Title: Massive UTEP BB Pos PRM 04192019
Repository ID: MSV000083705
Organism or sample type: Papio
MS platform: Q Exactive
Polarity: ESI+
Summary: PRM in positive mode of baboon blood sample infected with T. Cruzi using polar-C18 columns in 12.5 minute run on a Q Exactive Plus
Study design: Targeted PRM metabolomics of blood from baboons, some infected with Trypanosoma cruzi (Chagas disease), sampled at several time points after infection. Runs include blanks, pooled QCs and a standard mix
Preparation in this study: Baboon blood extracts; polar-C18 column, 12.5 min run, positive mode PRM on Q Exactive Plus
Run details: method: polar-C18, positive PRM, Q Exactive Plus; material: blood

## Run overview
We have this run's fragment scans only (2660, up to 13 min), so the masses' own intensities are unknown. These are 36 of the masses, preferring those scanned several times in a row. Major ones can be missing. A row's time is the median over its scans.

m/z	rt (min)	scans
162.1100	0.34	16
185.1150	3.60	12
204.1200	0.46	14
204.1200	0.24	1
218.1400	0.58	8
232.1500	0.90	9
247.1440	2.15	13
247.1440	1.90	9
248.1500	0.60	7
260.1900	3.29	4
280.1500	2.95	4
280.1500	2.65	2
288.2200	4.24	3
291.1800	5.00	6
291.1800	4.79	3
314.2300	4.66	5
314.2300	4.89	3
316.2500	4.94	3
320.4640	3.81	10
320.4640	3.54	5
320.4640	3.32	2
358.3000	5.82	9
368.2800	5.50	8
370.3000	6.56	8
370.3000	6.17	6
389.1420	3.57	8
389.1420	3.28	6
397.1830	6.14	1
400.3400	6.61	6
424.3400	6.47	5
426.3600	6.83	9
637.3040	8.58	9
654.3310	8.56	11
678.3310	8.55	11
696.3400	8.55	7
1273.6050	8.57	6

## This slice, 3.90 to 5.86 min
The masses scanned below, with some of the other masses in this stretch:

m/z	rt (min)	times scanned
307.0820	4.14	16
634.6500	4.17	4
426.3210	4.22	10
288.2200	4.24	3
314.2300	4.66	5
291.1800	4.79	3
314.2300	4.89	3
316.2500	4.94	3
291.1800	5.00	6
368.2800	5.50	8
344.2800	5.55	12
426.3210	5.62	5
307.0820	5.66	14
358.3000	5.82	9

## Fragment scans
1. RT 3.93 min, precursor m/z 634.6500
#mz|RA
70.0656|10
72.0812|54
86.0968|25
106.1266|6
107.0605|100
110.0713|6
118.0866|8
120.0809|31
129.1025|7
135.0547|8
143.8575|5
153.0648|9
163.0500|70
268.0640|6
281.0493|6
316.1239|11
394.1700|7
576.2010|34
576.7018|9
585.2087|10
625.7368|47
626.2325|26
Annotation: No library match. No confident formula. Fragments with one fitting formula: 120.0809 C8H10N+, 118.0866 C5H12NO2+, 86.0968 C5H12N+, 72.0812 C4H10N+, 70.0656 C4H8N+. Often a marker: 120.0809 (phenylalanine immonium), 86.0968 (leucine or isoleucine immonium); isomers are possible.

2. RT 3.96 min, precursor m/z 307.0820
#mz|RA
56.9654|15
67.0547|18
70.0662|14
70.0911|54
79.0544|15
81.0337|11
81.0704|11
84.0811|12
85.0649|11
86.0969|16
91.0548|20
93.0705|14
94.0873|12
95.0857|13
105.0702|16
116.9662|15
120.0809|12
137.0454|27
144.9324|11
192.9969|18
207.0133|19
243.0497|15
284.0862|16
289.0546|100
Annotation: Ion formula probably C16H11N4O3+. This spectrum alone may not be enough to confirm it.

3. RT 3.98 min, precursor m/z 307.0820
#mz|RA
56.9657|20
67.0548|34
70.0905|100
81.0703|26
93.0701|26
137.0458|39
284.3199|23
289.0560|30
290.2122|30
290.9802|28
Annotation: Ion formula probably C15H15O7+. This scan alone may not settle the call.

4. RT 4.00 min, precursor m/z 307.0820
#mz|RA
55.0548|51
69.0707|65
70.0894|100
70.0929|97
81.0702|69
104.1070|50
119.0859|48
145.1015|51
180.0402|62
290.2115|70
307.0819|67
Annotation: Ion formula probably C15H15O7+. This scan alone may not settle the call.

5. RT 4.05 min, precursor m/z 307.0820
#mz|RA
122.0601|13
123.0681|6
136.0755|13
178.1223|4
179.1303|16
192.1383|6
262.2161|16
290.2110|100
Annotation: Ion formula probably C16H11N4O3+. This scan alone may not settle the call.

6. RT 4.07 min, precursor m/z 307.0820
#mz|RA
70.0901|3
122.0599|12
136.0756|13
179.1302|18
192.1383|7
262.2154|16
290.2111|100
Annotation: Ion formula probably C16H11N4O3+. This scan alone may not settle the call.

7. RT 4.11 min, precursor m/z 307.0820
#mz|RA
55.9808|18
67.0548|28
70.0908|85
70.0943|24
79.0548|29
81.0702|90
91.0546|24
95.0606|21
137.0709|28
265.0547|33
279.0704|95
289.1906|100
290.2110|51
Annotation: Composition C16H11N4O3+; not identified further. This scan alone may not settle the call.

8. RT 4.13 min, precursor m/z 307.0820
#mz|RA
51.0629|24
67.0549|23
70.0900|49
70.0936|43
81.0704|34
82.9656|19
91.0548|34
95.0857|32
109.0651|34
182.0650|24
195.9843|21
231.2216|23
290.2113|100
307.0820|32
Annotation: Composition C16H11N4O3+; not identified further. This scan alone may not settle the call.

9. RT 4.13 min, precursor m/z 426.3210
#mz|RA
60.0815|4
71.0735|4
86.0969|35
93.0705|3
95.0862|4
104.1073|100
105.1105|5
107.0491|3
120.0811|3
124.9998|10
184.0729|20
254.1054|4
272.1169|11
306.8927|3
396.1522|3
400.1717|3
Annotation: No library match. Formula candidates: C24H44NO5+ 0.37. Fragments with one fitting formula: 104.1073 C5H14NO+, 86.0969 C5H12N+. Often a marker: 104.1073 (choline); isomers are possible.

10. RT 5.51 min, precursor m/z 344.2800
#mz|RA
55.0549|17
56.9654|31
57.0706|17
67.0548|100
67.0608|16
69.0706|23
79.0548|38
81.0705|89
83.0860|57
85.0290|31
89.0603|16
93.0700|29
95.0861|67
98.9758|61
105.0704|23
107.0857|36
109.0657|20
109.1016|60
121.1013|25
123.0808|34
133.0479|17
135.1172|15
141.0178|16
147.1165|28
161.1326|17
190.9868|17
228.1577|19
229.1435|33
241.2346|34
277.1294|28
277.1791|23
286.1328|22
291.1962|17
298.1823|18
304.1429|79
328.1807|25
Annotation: Composition C19H38NO4+; not identified further. (p = 0.94).
Annotated peaks: 55.0549 = C4H7+; 57.0706 = C4H9+; 67.0548 = C5H7+; 69.0706 = C5H9+; 79.0548 = C6H7+; 81.0705 = C6H9+; 83.0860 = C6H11+; 85.0290 = C4H5O2+; 93.0700 = C7H9+; 95.0861 = C7H11+; 105.0704 = C8H9+; 107.0857 = C8H11+; 109.0657 = C7H9O+; 109.1016 = C8H13+; 121.1013 = C9H13+; 123.0808 = C8H11O+; 135.1172 = C10H15+; 147.1165 = C11H15+; 161.1326 = C12H17+; 229.1435 = C12H21O4+

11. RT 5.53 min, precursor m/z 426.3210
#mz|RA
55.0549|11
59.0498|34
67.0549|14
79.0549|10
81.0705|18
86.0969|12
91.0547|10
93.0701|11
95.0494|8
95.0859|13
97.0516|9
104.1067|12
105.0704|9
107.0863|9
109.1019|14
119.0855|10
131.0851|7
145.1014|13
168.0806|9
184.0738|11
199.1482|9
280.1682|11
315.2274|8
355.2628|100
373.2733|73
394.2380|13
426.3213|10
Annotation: [M+NH4]+ of C24H40O5: cholic acid, CC(CCC(=O)O)C1CCC2C3C(O)CC4CC(O)CCC4(C)C3CC(O)C12C, or an isomer much like it. (p = 0.93). Likely class: Steroids and steroid derivatives.
Annotated peaks: 55.0549 = C4H7+; 59.0498 = C3H7O+; 67.0549 = C5H7+; 79.0549 = C6H7+; 81.0705 = C6H9+; 91.0547 = C7H7+; 93.0701 = C7H9+; 95.0494 = C6H7O+; 95.0859 = C7H11+; 105.0704 = C8H9+; 107.0863 = C8H11+; 109.1019 = C8H13+; 119.0855 = C9H11+; 131.0851 = C10H11+; 145.1014 = C11H13+; 168.0806 = C12H10N+; 199.1482 = C15H19+; 355.2628 = C24H35O2+; 373.2733 = C24H37O3+ loss of 2 H2O + NH3; 426.3213 = C24H44NO5+ precursor
Structure candidates for C24H40O5 [M+NH4]+, most likely first: cholic acid, CC(CCC(=O)O)C1CCC2C3C(O)CC4CC(O)CCC4(C)C3CC(O)C12C: 44%; 1,3,12-Trihydroxycholan-24-oic acid, CC(CCC(=O)O)C1CCC2C3CCC4CC(O)CC(O)C4(C)C3CC(O)C12C: 9%; 3a,4b,12a-Trihydroxy-5b-cholanoic acid, CC(CCC(=O)O)C1CCC2C3CCC4C(O)C(O)CCC4(C)C3CC(O)C12C: 7%; avicholic acid, CC(CCC(=O)O)C1C(O)CC2C3C(O)CC4CC(O)CCC4(C)C3CCC21C: 5%; CC(CCC(=O)O)C1C(O)CC2C3C(O)CC4CCCCC4(C)C3CC(O)C21C: 4%; other: 31%

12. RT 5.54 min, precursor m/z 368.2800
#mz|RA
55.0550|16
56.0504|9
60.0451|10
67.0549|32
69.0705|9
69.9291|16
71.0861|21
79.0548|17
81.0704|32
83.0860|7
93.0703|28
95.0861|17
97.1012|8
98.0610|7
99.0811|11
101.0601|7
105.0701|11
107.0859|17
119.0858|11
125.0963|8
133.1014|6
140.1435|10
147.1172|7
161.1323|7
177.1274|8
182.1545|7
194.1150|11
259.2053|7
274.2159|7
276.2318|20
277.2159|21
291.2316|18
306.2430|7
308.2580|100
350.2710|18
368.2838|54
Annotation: Composition C21H38NO4+; not identified further. (p = 0.99).
Annotated peaks: 55.0550 = C4H7+; 56.0504 = C3H6N+; 60.0451 = C2H6NO+; 67.0549 = C5H7+; 69.0705 = C5H9+; 71.0861 = C5H11+; 79.0548 = C6H7+; 81.0704 = C6H9+; 83.0860 = C6H11+; 93.0703 = C7H9+; 95.0861 = C7H11+; 97.1012 = C7H13+; 98.0610 = C5H8NO+; 99.0811 = C6H11O+; 101.0601 = C5H9O2+; 105.0701 = C8H9+; 107.0859 = C8H11+; 119.0858 = C9H11+; 125.0963 = C8H13O+; 133.1014 = C10H13+; 140.1435 = C9H18N+; 147.1172 = C11H15+; 161.1323 = C12H17+; 177.1274 = C12H17O+; 182.1545 = C11H20NO+; 259.2053 = C18H27O+; 274.2159 = C18H28NO+; 276.2318 = C18H30NO+ loss of C3H8O3; 277.2159 = C18H29O2+ loss of C3H9NO2; 291.2316 = C19H31O2+ loss of C2H7NO2; 306.2430 = C19H32NO2+ loss of C2H6O2; 308.2580 = C19H34NO2+ loss of C2H4O2; 350.2710 = C21H36NO3+ loss of H2O; 368.2838 = C21H38NO4+ precursor

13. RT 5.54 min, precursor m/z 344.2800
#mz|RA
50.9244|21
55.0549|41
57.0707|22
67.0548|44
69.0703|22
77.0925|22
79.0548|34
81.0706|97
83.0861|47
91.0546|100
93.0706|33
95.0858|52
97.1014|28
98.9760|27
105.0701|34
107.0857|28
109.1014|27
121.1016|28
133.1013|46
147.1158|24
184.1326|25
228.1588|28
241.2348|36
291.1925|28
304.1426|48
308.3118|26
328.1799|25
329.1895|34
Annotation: Composition C19H38NO4+; not identified further. (p = 0.94).
Annotated peaks: 55.0549 = C4H7+; 57.0707 = C4H9+; 67.0548 = C5H7+; 69.0703 = C5H9+; 79.0548 = C6H7+; 81.0706 = C6H9+; 83.0861 = C6H11+; 91.0546 = C7H7+; 93.0706 = C7H9+; 95.0858 = C7H11+; 97.1014 = C7H13+; 105.0701 = C8H9+; 107.0857 = C8H11+; 109.1014 = C8H13+; 121.1016 = C9H13+; 133.1013 = C10H13+; 147.1158 = C11H15+; 184.1326 = C10H18NO2+; 228.1588 = C12H22NO3+

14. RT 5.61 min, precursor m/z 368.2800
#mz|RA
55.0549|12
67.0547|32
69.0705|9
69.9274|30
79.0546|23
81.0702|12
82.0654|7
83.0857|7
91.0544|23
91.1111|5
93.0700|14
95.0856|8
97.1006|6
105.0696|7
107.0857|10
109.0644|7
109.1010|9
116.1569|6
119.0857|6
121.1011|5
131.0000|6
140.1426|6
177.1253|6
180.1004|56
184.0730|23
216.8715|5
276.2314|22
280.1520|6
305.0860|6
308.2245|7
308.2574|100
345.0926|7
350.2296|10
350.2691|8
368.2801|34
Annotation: Composition C21H38NO4+; not identified further. (p = 0.99).
Annotated peaks: 55.0549 = C4H7+; 67.0547 = C5H7+; 69.0705 = C5H9+; 79.0546 = C6H7+; 81.0702 = C6H9+; 82.0654 = C5H8N+; 83.0857 = C6H11+; 91.0544 = C7H7+; 93.0700 = C7H9+; 95.0856 = C7H11+; 97.1006 = C7H13+; 105.0696 = C8H9+; 107.0857 = C8H11+; 109.0644 = C7H9O+; 109.1010 = C8H13+; 119.0857 = C9H11+; 121.1011 = C9H13+; 140.1426 = C9H18N+; 276.2314 = C18H30NO+ loss of C3H8O3; 308.2245 = C18H30NO3+ loss of C3H8O; 308.2574 = C19H34NO2+ loss of C2H4O2; 350.2691 = C21H36NO3+ loss of H2O; 368.2801 = C21H38NO4+ precursor

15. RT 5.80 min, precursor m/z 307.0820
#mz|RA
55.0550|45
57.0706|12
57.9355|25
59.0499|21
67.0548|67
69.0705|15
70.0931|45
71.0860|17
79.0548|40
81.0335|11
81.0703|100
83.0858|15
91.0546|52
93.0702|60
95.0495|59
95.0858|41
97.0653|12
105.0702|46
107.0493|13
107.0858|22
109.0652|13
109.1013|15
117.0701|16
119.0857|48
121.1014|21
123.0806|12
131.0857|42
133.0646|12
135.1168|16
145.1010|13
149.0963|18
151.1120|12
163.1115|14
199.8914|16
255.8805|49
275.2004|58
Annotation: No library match. Formula candidates: C15H15O7+ 0.31. Fragments with one fitting formula: 131.0857 C10H11+, 121.1014 C9H13+, 119.0857 C9H11+, 117.0701 C9H9+, 109.1013 C8H13+, 107.0858 C8H11+, 105.0702 C8H9+, 95.0858 C7H11+, 93.0702 C7H9+, 91.0546 C7H7+, 83.0858 C6H11+, 81.0703 C6H9+, 79.0548 C6H7+, 71.0860 C5H11+, 69.0705 C5H9+, 67.0548 C5H7+, 59.0499 C3H7O+, 57.0706 C4H9+, 55.0550 C4H7+. Often a marker: 91.0546 (benzyl or tropylium); isomers are possible.

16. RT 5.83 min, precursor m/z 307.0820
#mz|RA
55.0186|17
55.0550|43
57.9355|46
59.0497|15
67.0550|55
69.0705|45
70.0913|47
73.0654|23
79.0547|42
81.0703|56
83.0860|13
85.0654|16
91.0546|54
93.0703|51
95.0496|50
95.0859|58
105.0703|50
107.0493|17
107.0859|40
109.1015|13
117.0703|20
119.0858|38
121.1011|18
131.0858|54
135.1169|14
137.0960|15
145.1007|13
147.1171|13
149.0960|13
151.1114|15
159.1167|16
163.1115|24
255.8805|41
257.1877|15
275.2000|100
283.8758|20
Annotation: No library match. No confident formula. Fragments with one fitting formula: 147.1171 C11H15+, 131.0858 C10H11+, 119.0858 C9H11+, 117.0703 C9H9+, 109.1015 C8H13+, 107.0859 C8H11+, 105.0703 C8H9+, 95.0859 C7H11+, 93.0703 C7H9+, 91.0546 C7H7+, 83.0860 C6H11+, 81.0703 C6H9+, 79.0547 C6H7+, 69.0705 C5H9+, 67.0550 C5H7+, 59.0497 C3H7O+, 55.0550 C4H7+, 55.0186 C3H3O+. Often a marker: 91.0546 (benzyl or tropylium); isomers are possible.

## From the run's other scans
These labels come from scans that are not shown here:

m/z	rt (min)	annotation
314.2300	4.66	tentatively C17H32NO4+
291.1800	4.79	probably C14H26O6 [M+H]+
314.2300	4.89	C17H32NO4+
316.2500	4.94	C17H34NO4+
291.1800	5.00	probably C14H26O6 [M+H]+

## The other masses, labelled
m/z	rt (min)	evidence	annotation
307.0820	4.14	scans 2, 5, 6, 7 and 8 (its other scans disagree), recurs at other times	tentatively C16H11N4O3+ (perhaps background, or a peak's tail)
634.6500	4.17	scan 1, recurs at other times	unknown (perhaps background, or a peak's tail)
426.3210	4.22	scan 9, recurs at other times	unknown (perhaps background, or a peak's tail)
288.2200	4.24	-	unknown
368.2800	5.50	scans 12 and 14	C21H38NO4+
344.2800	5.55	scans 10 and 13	C19H38NO4+
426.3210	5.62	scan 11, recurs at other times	cholic acid or an isomer, C24H40O5 [M+NH4]+ (perhaps background, or a peak's tail)
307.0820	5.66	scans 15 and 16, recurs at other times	unknown (perhaps background, or a peak's tail)
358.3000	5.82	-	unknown